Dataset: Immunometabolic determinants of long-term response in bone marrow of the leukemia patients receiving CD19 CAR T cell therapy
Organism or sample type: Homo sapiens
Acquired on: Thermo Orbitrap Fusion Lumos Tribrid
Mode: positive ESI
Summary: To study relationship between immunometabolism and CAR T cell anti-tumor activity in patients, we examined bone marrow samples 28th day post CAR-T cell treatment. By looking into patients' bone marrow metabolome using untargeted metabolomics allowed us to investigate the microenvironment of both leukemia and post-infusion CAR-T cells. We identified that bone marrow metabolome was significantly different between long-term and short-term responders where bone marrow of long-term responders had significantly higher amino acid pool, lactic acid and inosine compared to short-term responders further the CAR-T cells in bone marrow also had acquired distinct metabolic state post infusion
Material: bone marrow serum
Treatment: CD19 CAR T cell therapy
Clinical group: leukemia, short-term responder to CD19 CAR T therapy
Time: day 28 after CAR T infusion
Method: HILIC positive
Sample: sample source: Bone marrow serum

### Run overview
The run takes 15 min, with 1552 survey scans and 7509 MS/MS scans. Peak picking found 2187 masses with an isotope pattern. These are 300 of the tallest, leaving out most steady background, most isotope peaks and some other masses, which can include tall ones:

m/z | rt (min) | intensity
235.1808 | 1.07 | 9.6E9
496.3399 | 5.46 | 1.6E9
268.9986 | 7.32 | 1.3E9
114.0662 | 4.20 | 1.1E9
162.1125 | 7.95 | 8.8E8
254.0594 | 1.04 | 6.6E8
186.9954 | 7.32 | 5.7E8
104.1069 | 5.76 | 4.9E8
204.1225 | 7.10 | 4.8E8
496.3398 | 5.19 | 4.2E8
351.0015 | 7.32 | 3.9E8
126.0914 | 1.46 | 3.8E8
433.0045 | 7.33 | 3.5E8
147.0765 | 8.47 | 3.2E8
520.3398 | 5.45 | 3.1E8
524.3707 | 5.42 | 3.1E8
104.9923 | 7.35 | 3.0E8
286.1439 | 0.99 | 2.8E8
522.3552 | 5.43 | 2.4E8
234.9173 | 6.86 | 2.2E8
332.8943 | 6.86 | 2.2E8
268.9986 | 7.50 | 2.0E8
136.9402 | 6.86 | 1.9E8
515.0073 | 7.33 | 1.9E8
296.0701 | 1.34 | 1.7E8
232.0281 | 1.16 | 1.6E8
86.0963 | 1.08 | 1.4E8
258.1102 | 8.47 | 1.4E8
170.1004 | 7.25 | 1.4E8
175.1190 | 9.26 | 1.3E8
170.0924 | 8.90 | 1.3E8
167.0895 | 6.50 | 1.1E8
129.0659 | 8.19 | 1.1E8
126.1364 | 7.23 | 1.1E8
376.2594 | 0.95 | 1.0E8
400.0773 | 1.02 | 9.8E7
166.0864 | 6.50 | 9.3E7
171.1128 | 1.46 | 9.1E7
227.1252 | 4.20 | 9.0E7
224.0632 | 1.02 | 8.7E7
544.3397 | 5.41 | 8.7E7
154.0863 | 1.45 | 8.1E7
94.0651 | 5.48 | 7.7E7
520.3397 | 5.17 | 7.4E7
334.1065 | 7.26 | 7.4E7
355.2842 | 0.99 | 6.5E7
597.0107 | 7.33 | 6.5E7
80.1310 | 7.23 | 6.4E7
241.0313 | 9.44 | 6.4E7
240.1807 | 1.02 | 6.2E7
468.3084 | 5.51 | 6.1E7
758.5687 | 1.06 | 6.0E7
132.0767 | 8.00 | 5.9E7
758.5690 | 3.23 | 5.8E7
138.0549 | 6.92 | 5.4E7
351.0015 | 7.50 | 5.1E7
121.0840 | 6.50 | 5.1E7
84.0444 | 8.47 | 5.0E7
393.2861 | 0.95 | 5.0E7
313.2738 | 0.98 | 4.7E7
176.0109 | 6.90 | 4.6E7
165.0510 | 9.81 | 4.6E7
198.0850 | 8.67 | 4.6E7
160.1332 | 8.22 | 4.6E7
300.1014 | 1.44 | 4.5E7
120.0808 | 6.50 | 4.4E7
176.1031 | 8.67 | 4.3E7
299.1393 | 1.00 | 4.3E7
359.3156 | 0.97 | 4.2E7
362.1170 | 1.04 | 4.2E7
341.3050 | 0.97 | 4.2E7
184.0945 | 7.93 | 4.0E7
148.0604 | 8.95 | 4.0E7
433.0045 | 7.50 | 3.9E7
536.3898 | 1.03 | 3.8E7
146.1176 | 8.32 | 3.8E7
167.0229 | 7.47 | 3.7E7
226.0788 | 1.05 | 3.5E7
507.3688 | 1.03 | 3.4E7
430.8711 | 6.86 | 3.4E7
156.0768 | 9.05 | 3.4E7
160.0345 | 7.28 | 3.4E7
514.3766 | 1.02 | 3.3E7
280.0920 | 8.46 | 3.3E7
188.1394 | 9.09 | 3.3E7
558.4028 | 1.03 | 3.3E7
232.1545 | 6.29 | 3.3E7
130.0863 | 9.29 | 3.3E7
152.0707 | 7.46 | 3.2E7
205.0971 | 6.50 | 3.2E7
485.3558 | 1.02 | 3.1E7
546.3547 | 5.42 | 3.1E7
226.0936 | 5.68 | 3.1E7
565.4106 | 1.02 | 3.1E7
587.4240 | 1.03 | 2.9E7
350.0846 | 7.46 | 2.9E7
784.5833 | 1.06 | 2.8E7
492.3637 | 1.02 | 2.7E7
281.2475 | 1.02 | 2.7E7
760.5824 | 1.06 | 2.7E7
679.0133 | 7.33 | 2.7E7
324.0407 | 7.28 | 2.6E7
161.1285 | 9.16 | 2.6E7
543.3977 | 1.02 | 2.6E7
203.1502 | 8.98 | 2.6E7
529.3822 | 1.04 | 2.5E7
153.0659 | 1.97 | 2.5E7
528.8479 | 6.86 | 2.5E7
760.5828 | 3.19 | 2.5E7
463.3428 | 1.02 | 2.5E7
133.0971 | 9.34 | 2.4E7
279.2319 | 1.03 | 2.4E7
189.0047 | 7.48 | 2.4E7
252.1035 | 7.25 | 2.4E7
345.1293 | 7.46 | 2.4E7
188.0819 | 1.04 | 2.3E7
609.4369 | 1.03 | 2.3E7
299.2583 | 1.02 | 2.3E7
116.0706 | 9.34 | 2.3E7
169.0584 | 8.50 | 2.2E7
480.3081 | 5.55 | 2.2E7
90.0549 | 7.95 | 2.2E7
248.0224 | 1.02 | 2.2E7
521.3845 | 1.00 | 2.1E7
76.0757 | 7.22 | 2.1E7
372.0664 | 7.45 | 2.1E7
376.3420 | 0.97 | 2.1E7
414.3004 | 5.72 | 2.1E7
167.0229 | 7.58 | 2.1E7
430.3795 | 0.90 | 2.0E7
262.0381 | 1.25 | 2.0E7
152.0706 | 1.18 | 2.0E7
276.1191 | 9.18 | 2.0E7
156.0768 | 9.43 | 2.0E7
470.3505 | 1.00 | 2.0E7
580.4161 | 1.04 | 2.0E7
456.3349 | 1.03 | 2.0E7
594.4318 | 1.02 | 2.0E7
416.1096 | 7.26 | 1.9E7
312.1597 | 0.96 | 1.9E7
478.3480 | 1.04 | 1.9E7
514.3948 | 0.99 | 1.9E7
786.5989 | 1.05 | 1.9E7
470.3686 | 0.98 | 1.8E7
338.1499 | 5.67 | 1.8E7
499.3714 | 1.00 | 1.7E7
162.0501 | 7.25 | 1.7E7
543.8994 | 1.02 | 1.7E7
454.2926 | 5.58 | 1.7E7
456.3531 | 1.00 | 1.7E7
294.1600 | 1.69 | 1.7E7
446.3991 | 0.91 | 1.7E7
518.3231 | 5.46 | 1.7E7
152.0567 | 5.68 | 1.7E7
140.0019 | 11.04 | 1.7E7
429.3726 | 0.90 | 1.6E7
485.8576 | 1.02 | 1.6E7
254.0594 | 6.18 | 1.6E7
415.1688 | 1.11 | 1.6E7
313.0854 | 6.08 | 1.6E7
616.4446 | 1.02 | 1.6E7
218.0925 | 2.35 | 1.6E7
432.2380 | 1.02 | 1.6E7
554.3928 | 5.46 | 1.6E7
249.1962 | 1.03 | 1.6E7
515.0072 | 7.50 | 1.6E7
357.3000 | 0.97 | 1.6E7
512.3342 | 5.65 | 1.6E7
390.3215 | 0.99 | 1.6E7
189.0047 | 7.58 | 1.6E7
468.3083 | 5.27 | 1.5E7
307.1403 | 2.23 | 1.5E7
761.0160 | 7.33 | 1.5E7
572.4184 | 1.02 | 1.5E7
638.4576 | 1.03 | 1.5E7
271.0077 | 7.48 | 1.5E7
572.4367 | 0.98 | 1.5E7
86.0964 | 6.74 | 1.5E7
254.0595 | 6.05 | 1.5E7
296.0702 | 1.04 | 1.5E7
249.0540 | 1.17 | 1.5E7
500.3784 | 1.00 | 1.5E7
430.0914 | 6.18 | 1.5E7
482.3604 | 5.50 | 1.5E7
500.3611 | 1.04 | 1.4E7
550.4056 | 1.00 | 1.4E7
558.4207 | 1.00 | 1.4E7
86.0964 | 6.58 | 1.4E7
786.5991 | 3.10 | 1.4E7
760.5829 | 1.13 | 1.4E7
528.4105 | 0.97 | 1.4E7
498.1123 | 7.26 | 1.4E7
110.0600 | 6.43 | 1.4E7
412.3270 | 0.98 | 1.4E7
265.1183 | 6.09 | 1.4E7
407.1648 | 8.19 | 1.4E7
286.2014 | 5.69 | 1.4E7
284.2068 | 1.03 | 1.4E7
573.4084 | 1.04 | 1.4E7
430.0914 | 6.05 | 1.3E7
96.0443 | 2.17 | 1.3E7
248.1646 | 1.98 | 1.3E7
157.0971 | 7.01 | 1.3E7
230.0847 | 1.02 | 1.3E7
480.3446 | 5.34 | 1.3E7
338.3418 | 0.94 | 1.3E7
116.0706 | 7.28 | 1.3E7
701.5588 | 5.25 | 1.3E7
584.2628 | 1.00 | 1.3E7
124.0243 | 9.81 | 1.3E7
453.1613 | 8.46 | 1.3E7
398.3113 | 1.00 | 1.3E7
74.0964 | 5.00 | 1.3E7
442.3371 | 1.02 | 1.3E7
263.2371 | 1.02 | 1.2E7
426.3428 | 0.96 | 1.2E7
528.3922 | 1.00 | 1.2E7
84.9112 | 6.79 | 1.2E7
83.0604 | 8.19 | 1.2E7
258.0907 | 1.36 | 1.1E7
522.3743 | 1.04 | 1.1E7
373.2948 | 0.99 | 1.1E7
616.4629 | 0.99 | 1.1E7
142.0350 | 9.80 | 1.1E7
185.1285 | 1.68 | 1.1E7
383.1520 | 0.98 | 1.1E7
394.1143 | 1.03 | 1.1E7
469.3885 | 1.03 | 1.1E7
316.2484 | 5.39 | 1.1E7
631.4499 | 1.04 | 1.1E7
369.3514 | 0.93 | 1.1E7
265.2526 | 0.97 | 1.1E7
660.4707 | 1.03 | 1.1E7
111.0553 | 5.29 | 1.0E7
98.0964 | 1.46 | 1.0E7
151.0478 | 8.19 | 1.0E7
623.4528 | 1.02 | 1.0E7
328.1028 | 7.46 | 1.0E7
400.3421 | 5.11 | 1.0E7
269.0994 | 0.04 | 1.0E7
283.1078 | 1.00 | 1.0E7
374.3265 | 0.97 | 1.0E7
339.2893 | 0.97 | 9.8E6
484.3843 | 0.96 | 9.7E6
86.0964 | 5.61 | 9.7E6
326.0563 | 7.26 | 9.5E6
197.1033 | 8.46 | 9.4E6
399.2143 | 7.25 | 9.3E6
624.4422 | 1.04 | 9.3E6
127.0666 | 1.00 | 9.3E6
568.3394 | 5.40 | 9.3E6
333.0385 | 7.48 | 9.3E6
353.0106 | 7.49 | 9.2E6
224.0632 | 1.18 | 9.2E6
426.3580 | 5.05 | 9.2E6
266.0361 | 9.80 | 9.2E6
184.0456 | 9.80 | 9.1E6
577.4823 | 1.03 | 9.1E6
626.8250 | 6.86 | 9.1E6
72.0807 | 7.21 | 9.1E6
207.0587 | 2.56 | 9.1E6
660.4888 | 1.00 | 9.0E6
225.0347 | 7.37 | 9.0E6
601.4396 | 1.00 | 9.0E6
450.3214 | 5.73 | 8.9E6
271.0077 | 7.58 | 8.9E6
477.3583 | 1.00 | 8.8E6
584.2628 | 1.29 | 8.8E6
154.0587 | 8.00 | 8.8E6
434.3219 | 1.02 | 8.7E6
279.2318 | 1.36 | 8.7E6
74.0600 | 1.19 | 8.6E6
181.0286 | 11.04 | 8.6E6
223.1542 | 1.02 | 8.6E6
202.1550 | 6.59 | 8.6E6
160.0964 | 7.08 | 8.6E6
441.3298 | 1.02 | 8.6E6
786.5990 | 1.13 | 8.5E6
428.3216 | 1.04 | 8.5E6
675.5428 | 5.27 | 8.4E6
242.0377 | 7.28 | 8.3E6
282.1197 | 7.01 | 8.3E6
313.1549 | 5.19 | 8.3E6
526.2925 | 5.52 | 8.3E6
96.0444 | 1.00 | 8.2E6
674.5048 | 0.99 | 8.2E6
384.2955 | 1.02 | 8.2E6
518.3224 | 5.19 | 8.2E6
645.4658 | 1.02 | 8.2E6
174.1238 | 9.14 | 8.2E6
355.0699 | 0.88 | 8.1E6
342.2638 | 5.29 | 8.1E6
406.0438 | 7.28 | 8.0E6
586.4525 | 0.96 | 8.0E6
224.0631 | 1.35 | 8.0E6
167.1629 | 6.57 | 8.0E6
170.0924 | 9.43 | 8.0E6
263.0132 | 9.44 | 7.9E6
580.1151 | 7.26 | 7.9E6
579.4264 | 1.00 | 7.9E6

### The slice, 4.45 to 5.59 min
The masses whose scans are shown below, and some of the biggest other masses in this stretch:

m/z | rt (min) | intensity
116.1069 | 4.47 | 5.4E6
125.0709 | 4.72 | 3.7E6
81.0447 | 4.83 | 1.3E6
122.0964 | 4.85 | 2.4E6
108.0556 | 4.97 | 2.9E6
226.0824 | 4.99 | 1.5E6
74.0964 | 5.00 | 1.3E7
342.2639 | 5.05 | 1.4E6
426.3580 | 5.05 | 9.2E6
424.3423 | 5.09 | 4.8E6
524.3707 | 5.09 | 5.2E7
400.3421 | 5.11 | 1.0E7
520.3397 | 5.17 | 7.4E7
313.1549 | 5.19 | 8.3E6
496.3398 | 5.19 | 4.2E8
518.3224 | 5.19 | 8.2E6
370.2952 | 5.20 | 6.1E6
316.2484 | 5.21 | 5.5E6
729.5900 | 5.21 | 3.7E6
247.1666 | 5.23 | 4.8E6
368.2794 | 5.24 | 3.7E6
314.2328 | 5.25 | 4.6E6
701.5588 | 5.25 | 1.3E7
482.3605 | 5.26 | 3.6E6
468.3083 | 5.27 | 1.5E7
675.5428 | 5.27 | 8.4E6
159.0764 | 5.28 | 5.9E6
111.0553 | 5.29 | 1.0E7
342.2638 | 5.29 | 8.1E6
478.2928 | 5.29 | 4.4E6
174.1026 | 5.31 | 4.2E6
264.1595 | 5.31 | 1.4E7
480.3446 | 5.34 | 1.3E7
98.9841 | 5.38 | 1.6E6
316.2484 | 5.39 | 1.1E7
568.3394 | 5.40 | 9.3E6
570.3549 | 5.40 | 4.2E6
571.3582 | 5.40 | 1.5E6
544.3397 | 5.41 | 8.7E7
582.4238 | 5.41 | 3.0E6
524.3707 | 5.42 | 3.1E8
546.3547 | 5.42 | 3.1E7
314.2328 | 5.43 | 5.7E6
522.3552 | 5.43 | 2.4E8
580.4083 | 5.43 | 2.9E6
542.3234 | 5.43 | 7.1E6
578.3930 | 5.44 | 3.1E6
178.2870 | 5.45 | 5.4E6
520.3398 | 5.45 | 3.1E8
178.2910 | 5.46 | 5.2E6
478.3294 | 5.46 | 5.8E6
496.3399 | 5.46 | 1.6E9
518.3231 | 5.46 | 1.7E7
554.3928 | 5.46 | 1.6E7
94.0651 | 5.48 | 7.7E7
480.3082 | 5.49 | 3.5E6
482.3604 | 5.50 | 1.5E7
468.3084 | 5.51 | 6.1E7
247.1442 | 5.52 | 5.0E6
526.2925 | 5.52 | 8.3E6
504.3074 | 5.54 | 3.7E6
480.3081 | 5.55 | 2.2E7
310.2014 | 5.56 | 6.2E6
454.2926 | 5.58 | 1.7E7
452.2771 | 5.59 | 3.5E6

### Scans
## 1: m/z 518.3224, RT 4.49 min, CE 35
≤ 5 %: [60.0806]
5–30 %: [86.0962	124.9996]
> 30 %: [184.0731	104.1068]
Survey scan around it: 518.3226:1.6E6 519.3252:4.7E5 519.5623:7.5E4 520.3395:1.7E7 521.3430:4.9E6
Ion formula C24H50NNaO7P+; adduct and structure open. Confidence 0.98. Class: Glycerophospholipids. Another ion of the same compound would help confirm this.
Peak formulas, by exact mass: 104.1068 C5H14NO+; 86.0962 C5H12N+

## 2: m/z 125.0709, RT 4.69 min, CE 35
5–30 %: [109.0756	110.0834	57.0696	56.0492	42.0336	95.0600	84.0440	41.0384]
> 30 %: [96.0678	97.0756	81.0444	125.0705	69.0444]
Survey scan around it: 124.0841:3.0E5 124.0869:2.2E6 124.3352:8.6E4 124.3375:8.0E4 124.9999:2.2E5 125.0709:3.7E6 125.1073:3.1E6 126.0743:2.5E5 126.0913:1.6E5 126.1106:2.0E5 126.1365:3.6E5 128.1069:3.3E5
Ion C6H9N2O+, likely [M+H]+ of C6H8N2O; structure open. Confidence 0.93. Class: Azoles.
Candidates for C6H8N2O [M+H]+, with the chance of each: 2-(3-methylimidazol-4-yl)acetaldehyde, Cn1cncc1CC=O (0.33); Cn1cnc(CC=O)c1 (0.19); 4-methylpyrazine-1-carbaldehyde, CN1C=CN(C=O)C=C1 (0.03); something else (0.45)
Peak formulas, by exact mass: 125.0705 precursor; 97.0756 C5H9N2+ (loss of CO); 95.0600 C5H7N2+ (loss of CH2O); 84.0440 C4H6NO+ (loss of C2H3N); 81.0444 C4H5N2+ (loss of C2H4O); 69.0444 C3H5N2+ (loss of C3H4O); 57.0696 C4H9+ (loss of C2N2O); 56.0492 C3H6N+ (loss of C3H3NO); 42.0336 C2H4N+ (loss of C4H5NO); 41.0384 C3H5+ (loss of C3H4N2O)

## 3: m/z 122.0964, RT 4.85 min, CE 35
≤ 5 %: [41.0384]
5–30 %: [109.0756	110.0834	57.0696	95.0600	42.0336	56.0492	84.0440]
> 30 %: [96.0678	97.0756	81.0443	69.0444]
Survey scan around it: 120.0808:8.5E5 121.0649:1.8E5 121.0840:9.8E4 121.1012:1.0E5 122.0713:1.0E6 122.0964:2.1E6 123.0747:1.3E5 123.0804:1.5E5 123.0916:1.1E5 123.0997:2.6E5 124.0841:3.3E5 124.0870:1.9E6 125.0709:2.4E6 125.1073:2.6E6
Ion formula C8H12N+; adduct and structure open. A better scan would help confirm this. Some main peaks are unassigned, so the spectrum may be mixed.

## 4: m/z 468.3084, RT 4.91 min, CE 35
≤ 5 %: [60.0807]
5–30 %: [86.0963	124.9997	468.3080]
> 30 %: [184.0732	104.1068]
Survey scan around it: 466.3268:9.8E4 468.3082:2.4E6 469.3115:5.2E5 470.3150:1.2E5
LPC 14:0, C22H46NO7P, [M+H]+; lysophosphatidylcholine by its class-specific fragments.
Peak formulas, by exact mass: 468.3080 precursor; 184.0732 C5H15NO4P+; 124.9997 C2H6O4P+; 104.1068 C5H14NO+; 86.0963 C5H12N+; 60.0807 C3H10N+

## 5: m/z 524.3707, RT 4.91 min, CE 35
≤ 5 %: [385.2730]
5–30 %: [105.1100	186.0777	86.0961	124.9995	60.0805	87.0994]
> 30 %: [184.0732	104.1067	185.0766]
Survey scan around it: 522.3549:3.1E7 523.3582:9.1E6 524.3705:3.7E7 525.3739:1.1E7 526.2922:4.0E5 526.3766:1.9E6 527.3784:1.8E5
Fragments are those of a lysophosphatidylcholine. Mass fits LPC 18:0, C26H54NO7P, as [M+H]+. The spectrum gives chain length, not branching or attachment site.
Peak formulas, by exact mass: 184.0732 C5H15NO4P+; 124.9995 C2H6O4P+; 104.1067 C5H14NO+; 86.0961 C5H12N+; 60.0805 C3H10N+

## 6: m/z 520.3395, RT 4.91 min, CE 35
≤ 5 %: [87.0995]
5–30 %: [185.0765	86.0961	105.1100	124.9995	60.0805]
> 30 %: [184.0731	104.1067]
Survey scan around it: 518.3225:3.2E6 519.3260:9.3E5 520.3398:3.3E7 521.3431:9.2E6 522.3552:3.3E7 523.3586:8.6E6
[M+H]+ of LPC 18:2, C26H50NO7P (rule-based lipid annotation).
Peak formulas, by exact mass: 184.0731 C5H15NO4P+; 124.9995 C2H6O4P+; 104.1067 C5H14NO+; 86.0961 C5H12N+; 60.0805 C3H10N+

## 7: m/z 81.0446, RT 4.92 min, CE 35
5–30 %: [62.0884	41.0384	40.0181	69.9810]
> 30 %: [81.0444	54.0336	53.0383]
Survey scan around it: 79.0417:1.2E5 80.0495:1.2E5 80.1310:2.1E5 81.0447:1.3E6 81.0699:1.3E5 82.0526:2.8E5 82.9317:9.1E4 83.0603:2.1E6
Ion formula C4H5N2+; adduct and structure open. Possibly formed in the source. Confidence 0.99.
Peak formulas, by exact mass: 81.0444 precursor; 54.0336 C3H4N+ (loss of HCN); 41.0384 C3H5+ (loss of CN2); 40.0181 C2H2N+ (loss of C2H3N)

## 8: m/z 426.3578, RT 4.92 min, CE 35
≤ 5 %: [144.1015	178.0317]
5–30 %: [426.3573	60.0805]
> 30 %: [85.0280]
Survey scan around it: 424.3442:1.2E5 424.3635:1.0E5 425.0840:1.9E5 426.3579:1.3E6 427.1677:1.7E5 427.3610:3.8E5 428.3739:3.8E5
Ion formula C25H48NO4+; adduct and structure open. Confidence 1.00. Class: Fatty Acyls.
Peak formulas, by exact mass: 426.3573 precursor; 85.0280 C4H5O2+; 60.0805 C3H10N+

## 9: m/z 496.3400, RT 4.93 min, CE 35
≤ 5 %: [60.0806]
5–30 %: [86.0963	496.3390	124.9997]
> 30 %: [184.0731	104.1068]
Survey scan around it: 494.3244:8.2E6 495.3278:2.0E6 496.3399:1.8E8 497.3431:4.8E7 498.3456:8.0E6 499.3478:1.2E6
LPC 16:0, C24H50NO7P, [M+H]+; lysophosphatidylcholine by its class-specific fragments.
Peak formulas, by exact mass: 496.3390 precursor; 184.0731 C5H15NO4P+; 124.9997 C2H6O4P+; 104.1068 C5H14NO+; 86.0963 C5H12N+; 60.0806 C3H10N+

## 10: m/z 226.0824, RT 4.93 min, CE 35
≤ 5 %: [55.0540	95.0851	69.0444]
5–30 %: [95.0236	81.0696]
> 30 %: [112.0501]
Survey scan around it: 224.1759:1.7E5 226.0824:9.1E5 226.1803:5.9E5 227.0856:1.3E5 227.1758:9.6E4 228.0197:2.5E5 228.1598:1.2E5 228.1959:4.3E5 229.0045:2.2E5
Ion formula C9H12N3O4+; adduct and structure open. Confidence 1.00.
Peak formulas, by exact mass: 112.0501 C4H6N3O+ (loss of C5H6O3); 95.0851 C7H11+ (loss of C2HN3O4); 95.0236 C4H3N2O+ (loss of C5H9NO3); 81.0696 C6H9+ (loss of C3H3N3O4); 55.0540 C4H7+ (loss of C5H5N3O4)

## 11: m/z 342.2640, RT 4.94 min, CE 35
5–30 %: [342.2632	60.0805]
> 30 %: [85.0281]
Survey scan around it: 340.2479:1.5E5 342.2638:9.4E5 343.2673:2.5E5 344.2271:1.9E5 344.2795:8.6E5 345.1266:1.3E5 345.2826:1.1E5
Ion formula C19H36NO4+; adduct and structure open. Confidence 1.00. Class: Fatty Acyls.
Peak formulas, by exact mass: 342.2632 precursor; 85.0281 C4H5O2+; 60.0805 C3H10N+

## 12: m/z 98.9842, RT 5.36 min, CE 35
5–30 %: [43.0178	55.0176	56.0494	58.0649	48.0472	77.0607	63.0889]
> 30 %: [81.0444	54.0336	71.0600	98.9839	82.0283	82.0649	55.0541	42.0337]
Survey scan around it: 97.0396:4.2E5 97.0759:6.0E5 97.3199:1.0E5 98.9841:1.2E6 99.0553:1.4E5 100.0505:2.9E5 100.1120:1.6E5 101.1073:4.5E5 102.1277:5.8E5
Tentative composition H4O4P+. Possibly formed in the source. Some main peaks are unassigned, so the spectrum may be mixed.

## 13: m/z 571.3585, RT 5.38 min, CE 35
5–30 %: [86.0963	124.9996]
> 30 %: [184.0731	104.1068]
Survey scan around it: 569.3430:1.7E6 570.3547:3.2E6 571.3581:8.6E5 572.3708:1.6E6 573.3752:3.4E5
Tentative composition C30H53NO7P+. Confidence 0.88. Class: Glycerophospholipids. The selected precursor is its M+1 isotope peak.

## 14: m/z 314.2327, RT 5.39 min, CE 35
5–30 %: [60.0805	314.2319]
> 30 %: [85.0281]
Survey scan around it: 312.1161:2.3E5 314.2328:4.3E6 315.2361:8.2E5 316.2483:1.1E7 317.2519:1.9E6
Fragments are those of a acylcarnitine. Mass fits CAR 10:1, C17H31NO4, as [M+H]+.
Peak formulas, by exact mass: 314.2319 precursor; 85.0281 C4H5O2+; 60.0805 C3H10N+

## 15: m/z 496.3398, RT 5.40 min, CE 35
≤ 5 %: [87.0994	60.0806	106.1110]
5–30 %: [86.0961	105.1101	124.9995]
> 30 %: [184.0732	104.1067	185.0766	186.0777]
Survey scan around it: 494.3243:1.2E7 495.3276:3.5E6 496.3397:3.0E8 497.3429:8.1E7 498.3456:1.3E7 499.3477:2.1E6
lysophosphatidylcholine; LPC 16:0; C24H50NO7P; [M+H]+.
Peak formulas, by exact mass: 184.0732 C5H15NO4P+; 124.9995 C2H6O4P+; 104.1067 C5H14NO+; 86.0961 C5H12N+; 60.0806 C3H10N+

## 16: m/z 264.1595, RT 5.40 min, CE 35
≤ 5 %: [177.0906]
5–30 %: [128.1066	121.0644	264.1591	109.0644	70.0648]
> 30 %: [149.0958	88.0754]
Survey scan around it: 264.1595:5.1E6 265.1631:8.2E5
Ion formula C15H22NO3+; adduct and structure open. Confidence 1.00. Class: Organooxygen compounds.
Peak formulas, by exact mass: 264.1591 precursor; 149.0958 C10H13O+ (loss of C5H9NO2); 128.1066 C7H14NO+ (loss of C8H8O2); 121.0644 C8H9O+ (loss of C7H13NO2); 109.0644 C7H9O+ (loss of C8H13NO2); 88.0754 C4H10NO+ (loss of C11H12O2); 70.0648 C4H8N+ (loss of C11H14O3)

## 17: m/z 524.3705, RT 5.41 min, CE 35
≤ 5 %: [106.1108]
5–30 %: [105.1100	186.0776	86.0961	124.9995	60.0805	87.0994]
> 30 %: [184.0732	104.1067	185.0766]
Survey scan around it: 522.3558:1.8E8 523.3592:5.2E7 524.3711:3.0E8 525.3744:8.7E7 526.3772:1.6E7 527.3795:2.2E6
lysophosphatidylcholine; LPC 18:0; C26H54NO7P; [M+H]+.
Peak formulas, by exact mass: 184.0732 C5H15NO4P+; 124.9995 C2H6O4P+; 104.1067 C5H14NO+; 86.0961 C5H12N+; 60.0805 C3H10N+

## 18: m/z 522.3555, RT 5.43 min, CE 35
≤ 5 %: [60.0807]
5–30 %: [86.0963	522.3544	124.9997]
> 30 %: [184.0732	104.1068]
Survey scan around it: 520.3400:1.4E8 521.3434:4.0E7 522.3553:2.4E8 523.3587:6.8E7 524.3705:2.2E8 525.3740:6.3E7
[M+H]+ of LPC 18:1, C26H52NO7P (rule-based lipid annotation).
Peak formulas, by exact mass: 522.3544 precursor; 184.0732 C5H15NO4P+; 124.9997 C2H6O4P+; 104.1068 C5H14NO+; 86.0963 C5H12N+; 60.0807 C3H10N+

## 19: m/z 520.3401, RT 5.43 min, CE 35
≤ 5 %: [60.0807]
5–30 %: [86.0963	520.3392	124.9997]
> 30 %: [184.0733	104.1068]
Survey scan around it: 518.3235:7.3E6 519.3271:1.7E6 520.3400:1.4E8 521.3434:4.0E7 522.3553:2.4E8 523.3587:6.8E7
Level 3: LPC 18:2 | C26H50NO7P | [M+H]+.
Peak formulas, by exact mass: 520.3392 precursor; 184.0733 C5H15NO4P+; 124.9997 C2H6O4P+; 104.1068 C5H14NO+; 86.0963 C5H12N+; 60.0807 C3H10N+

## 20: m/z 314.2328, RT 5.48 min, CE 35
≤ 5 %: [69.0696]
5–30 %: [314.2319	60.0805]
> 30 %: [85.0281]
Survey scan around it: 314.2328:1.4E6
Fragments are those of a acylcarnitine. Mass fits CAR 10:1, C17H31NO4, as [M+H]+.
Peak formulas, by exact mass: 314.2319 precursor; 85.0281 C4H5O2+; 60.0805 C3H10N+

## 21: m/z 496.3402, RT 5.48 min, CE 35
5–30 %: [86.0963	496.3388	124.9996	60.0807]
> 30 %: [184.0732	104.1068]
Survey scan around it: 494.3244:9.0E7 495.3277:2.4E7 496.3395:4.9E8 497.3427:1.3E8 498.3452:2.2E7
lysophosphatidylcholine; LPC 16:0; C24H50NO7P; [M+H]+. The spectrum gives chain length, not branching or attachment site.
Peak formulas, by exact mass: 496.3388 precursor; 184.0732 C5H15NO4P+; 124.9996 C2H6O4P+; 104.1068 C5H14NO+; 86.0963 C5H12N+; 60.0807 C3H10N+

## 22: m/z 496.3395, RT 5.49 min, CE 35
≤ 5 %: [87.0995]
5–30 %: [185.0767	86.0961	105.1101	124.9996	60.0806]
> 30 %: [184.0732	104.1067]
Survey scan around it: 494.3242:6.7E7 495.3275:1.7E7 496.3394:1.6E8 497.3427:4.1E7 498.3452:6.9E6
Lipid: LPC 16:0 (C24H50NO7P, [M+H]+). The spectrum gives chain length, not branching or attachment site.
Peak formulas, by exact mass: 184.0732 C5H15NO4P+; 124.9996 C2H6O4P+; 104.1067 C5H14NO+; 86.0961 C5H12N+; 60.0806 C3H10N+

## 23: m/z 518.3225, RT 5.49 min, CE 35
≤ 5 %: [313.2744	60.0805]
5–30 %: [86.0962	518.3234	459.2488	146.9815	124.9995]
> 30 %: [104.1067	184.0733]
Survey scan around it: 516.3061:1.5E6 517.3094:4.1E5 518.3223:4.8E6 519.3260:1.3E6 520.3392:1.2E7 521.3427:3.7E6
Elutes with scan 15, and together they fit one molecule, C24H50NO7P, as [M+H]+ there and [M+Na]+ here. Level 3: C24H50NO7P | [M+Na]+ | LPC 16:0 or isomer. (lysophosphatidylcholine).
Peak formulas, by exact mass: 518.3234 precursor; 146.9815 C2H5NaO4P+; 104.1067 C5H14NO+; 86.0962 C5H12N+; 60.0805 C3H10N+

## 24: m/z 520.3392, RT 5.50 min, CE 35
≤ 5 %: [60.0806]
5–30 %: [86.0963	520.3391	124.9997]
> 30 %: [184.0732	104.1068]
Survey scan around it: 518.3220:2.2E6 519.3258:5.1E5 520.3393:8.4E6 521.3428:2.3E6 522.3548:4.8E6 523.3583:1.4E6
[M+H]+ of LPC 18:2, C26H50NO7P (rule-based lipid annotation).
Peak formulas, by exact mass: 520.3391 precursor; 184.0732 C5H15NO4P+; 124.9997 C2H6O4P+; 104.1068 C5H14NO+; 86.0963 C5H12N+; 60.0806 C3H10N+

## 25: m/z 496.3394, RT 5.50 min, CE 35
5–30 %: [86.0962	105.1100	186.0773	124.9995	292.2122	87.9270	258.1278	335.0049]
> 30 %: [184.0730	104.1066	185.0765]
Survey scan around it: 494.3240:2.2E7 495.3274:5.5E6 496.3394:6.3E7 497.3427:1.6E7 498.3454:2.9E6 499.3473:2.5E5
Fragments are those of a lysophosphatidylcholine. Mass fits LPC 16:0, C24H50NO7P, as [M+H]+.
Peak formulas, by exact mass: 184.0730 C5H15NO4P+; 124.9995 C2H6O4P+; 104.1066 C5H14NO+; 86.0962 C5H12N+

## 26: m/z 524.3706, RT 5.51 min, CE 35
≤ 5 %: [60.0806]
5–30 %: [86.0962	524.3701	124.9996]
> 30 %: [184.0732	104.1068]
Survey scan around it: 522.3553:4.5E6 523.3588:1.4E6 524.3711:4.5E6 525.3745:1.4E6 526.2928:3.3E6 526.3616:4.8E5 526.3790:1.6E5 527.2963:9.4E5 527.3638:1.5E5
Level 3: LPC 18:0 | C26H54NO7P | [M+H]+.
Peak formulas, by exact mass: 524.3701 precursor; 184.0732 C5H15NO4P+; 124.9996 C2H6O4P+; 104.1068 C5H14NO+; 86.0962 C5H12N+; 60.0806 C3H10N+

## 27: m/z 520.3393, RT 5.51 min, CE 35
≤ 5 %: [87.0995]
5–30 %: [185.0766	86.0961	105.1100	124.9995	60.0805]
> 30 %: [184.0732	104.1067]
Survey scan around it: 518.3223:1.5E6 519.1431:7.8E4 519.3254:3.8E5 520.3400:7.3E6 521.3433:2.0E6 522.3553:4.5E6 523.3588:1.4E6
Fragments are those of a lysophosphatidylcholine. Mass fits LPC 18:2, C26H50NO7P, as [M+H]+.
Peak formulas, by exact mass: 184.0732 C5H15NO4P+; 124.9995 C2H6O4P+; 104.1067 C5H14NO+; 86.0961 C5H12N+; 60.0805 C3H10N+

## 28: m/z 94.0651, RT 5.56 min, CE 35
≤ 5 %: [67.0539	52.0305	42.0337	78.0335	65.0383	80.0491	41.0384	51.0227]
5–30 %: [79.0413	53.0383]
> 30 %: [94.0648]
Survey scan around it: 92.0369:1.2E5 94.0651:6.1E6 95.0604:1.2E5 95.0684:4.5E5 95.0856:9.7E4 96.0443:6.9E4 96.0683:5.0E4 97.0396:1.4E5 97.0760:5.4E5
Ion formula C6H8N+; adduct and structure open. Confidence 0.99. Class: Pyridines and derivatives.
Peak formulas, by exact mass: 94.0648 precursor; 80.0491 C5H6N+ (loss of CH2); 79.0413 C5H5N+•; 78.0335 C5H4N+ (loss of CH4); 67.0539 C5H7+ (loss of HCN); 65.0383 C5H5+ (loss of CH3N); 53.0383 C4H5+ (loss of C2H3N); 51.0227 C4H3+ (loss of C2H5N); 42.0337 C2H4N+ (loss of C4H4); 41.0384 C3H5+ (loss of C3H3N)

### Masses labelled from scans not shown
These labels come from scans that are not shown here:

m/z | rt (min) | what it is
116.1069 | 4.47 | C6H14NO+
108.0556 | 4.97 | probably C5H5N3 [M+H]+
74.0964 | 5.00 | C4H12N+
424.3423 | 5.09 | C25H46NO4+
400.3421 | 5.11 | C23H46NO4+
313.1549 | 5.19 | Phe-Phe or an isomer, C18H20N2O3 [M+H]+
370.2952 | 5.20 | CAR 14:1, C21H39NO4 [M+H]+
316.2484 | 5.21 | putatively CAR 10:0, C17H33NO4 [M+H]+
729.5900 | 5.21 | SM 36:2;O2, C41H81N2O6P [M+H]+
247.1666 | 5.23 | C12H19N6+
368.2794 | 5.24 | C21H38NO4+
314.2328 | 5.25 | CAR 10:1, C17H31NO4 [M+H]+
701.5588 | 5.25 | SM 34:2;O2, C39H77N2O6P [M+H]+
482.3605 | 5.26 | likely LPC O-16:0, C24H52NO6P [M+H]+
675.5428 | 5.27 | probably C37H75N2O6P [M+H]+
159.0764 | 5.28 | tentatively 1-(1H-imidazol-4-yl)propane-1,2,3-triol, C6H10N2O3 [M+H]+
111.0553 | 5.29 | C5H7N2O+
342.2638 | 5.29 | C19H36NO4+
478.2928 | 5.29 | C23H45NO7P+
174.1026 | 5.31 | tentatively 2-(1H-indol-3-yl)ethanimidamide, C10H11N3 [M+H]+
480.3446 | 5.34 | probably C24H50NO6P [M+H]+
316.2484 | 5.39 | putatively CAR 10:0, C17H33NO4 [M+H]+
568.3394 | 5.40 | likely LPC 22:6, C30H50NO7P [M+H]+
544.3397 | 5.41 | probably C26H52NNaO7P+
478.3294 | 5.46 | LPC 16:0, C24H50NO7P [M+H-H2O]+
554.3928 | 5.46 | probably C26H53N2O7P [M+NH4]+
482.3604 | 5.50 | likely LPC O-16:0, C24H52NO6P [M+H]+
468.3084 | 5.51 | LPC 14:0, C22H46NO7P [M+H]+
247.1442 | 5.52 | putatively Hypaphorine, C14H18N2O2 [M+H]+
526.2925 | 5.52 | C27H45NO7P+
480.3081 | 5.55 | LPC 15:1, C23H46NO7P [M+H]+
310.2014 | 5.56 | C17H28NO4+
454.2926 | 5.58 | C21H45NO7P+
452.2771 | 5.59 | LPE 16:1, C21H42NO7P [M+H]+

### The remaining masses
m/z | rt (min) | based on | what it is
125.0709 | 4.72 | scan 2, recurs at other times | probably C6H8N2O [M+H]+ (perhaps background, or a peak's tail)
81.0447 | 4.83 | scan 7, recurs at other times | C4H5N2+ (perhaps background, or a peak's tail)
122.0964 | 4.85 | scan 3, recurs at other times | probably C8H12N+ (the spectrum may be mixed) (perhaps background, or a peak's tail)
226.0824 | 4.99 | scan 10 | C9H12N3O4+
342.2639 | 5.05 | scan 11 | C19H36NO4+
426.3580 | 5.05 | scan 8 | C25H48NO4+
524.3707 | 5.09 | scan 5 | LPC 18:0, C26H54NO7P [M+H]+
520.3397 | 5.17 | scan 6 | LPC 18:2, C26H50NO7P [M+H]+
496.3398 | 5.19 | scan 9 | LPC 16:0, C24H50NO7P [M+H]+
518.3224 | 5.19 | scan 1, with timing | probably [M+Na]+ of the molecule that gives 496.3398 (LPC 16:0)
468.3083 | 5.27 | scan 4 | LPC 14:0, C22H46NO7P [M+H]+
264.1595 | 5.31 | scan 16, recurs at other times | C15H22NO3+ (perhaps background, or a peak's tail)
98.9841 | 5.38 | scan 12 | tentatively H4O4P+ (the spectrum may be mixed)
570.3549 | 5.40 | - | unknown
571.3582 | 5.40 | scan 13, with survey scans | probably an isotope peak of 570.3549
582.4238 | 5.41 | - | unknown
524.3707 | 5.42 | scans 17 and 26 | LPC 18:0, C26H54NO7P [M+H]+
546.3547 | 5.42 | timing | probably [M+Na]+ of the molecule that gives 524.3707 (LPC 18:0)
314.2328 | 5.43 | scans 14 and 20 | CAR 10:1, C17H31NO4 [M+H]+
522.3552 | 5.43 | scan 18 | LPC 18:1, C26H52NO7P [M+H]+
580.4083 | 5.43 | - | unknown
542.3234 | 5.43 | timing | probably [M+Na]+ of the molecule that gives 520.3398 (LPC 18:2)
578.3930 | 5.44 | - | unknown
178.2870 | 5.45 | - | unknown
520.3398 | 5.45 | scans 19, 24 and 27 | LPC 18:2, C26H50NO7P [M+H]+
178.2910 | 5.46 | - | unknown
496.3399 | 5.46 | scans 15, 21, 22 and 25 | LPC 16:0, C24H50NO7P [M+H]+
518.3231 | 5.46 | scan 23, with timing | probably [M+Na]+ of the molecule that gives 496.3399 (LPC 16:0)
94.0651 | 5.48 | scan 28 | C6H8N+
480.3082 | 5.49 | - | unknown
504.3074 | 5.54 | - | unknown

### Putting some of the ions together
- At 5.19 min, 2 masses probably come from one molecule, LPC 16:0 (C24H50NO7P): 496.3398 [M+H]+ and 518.3224 [M+Na]+.
- At 5.42 min, 2 masses probably come from one molecule, LPC 18:0 (C26H54NO7P): 524.3707 [M+H]+ and 546.3547 [M+Na]+.
- At 5.45 min, 2 masses probably come from one molecule, LPC 18:2 (C26H50NO7P): 520.3398 [M+H]+ and 542.3234 [M+Na]+.
- At 5.46 min, 2 masses probably come from one molecule, LPC 16:0 (C24H50NO7P): 496.3399 [M+H]+ and 518.3231 [M+Na]+.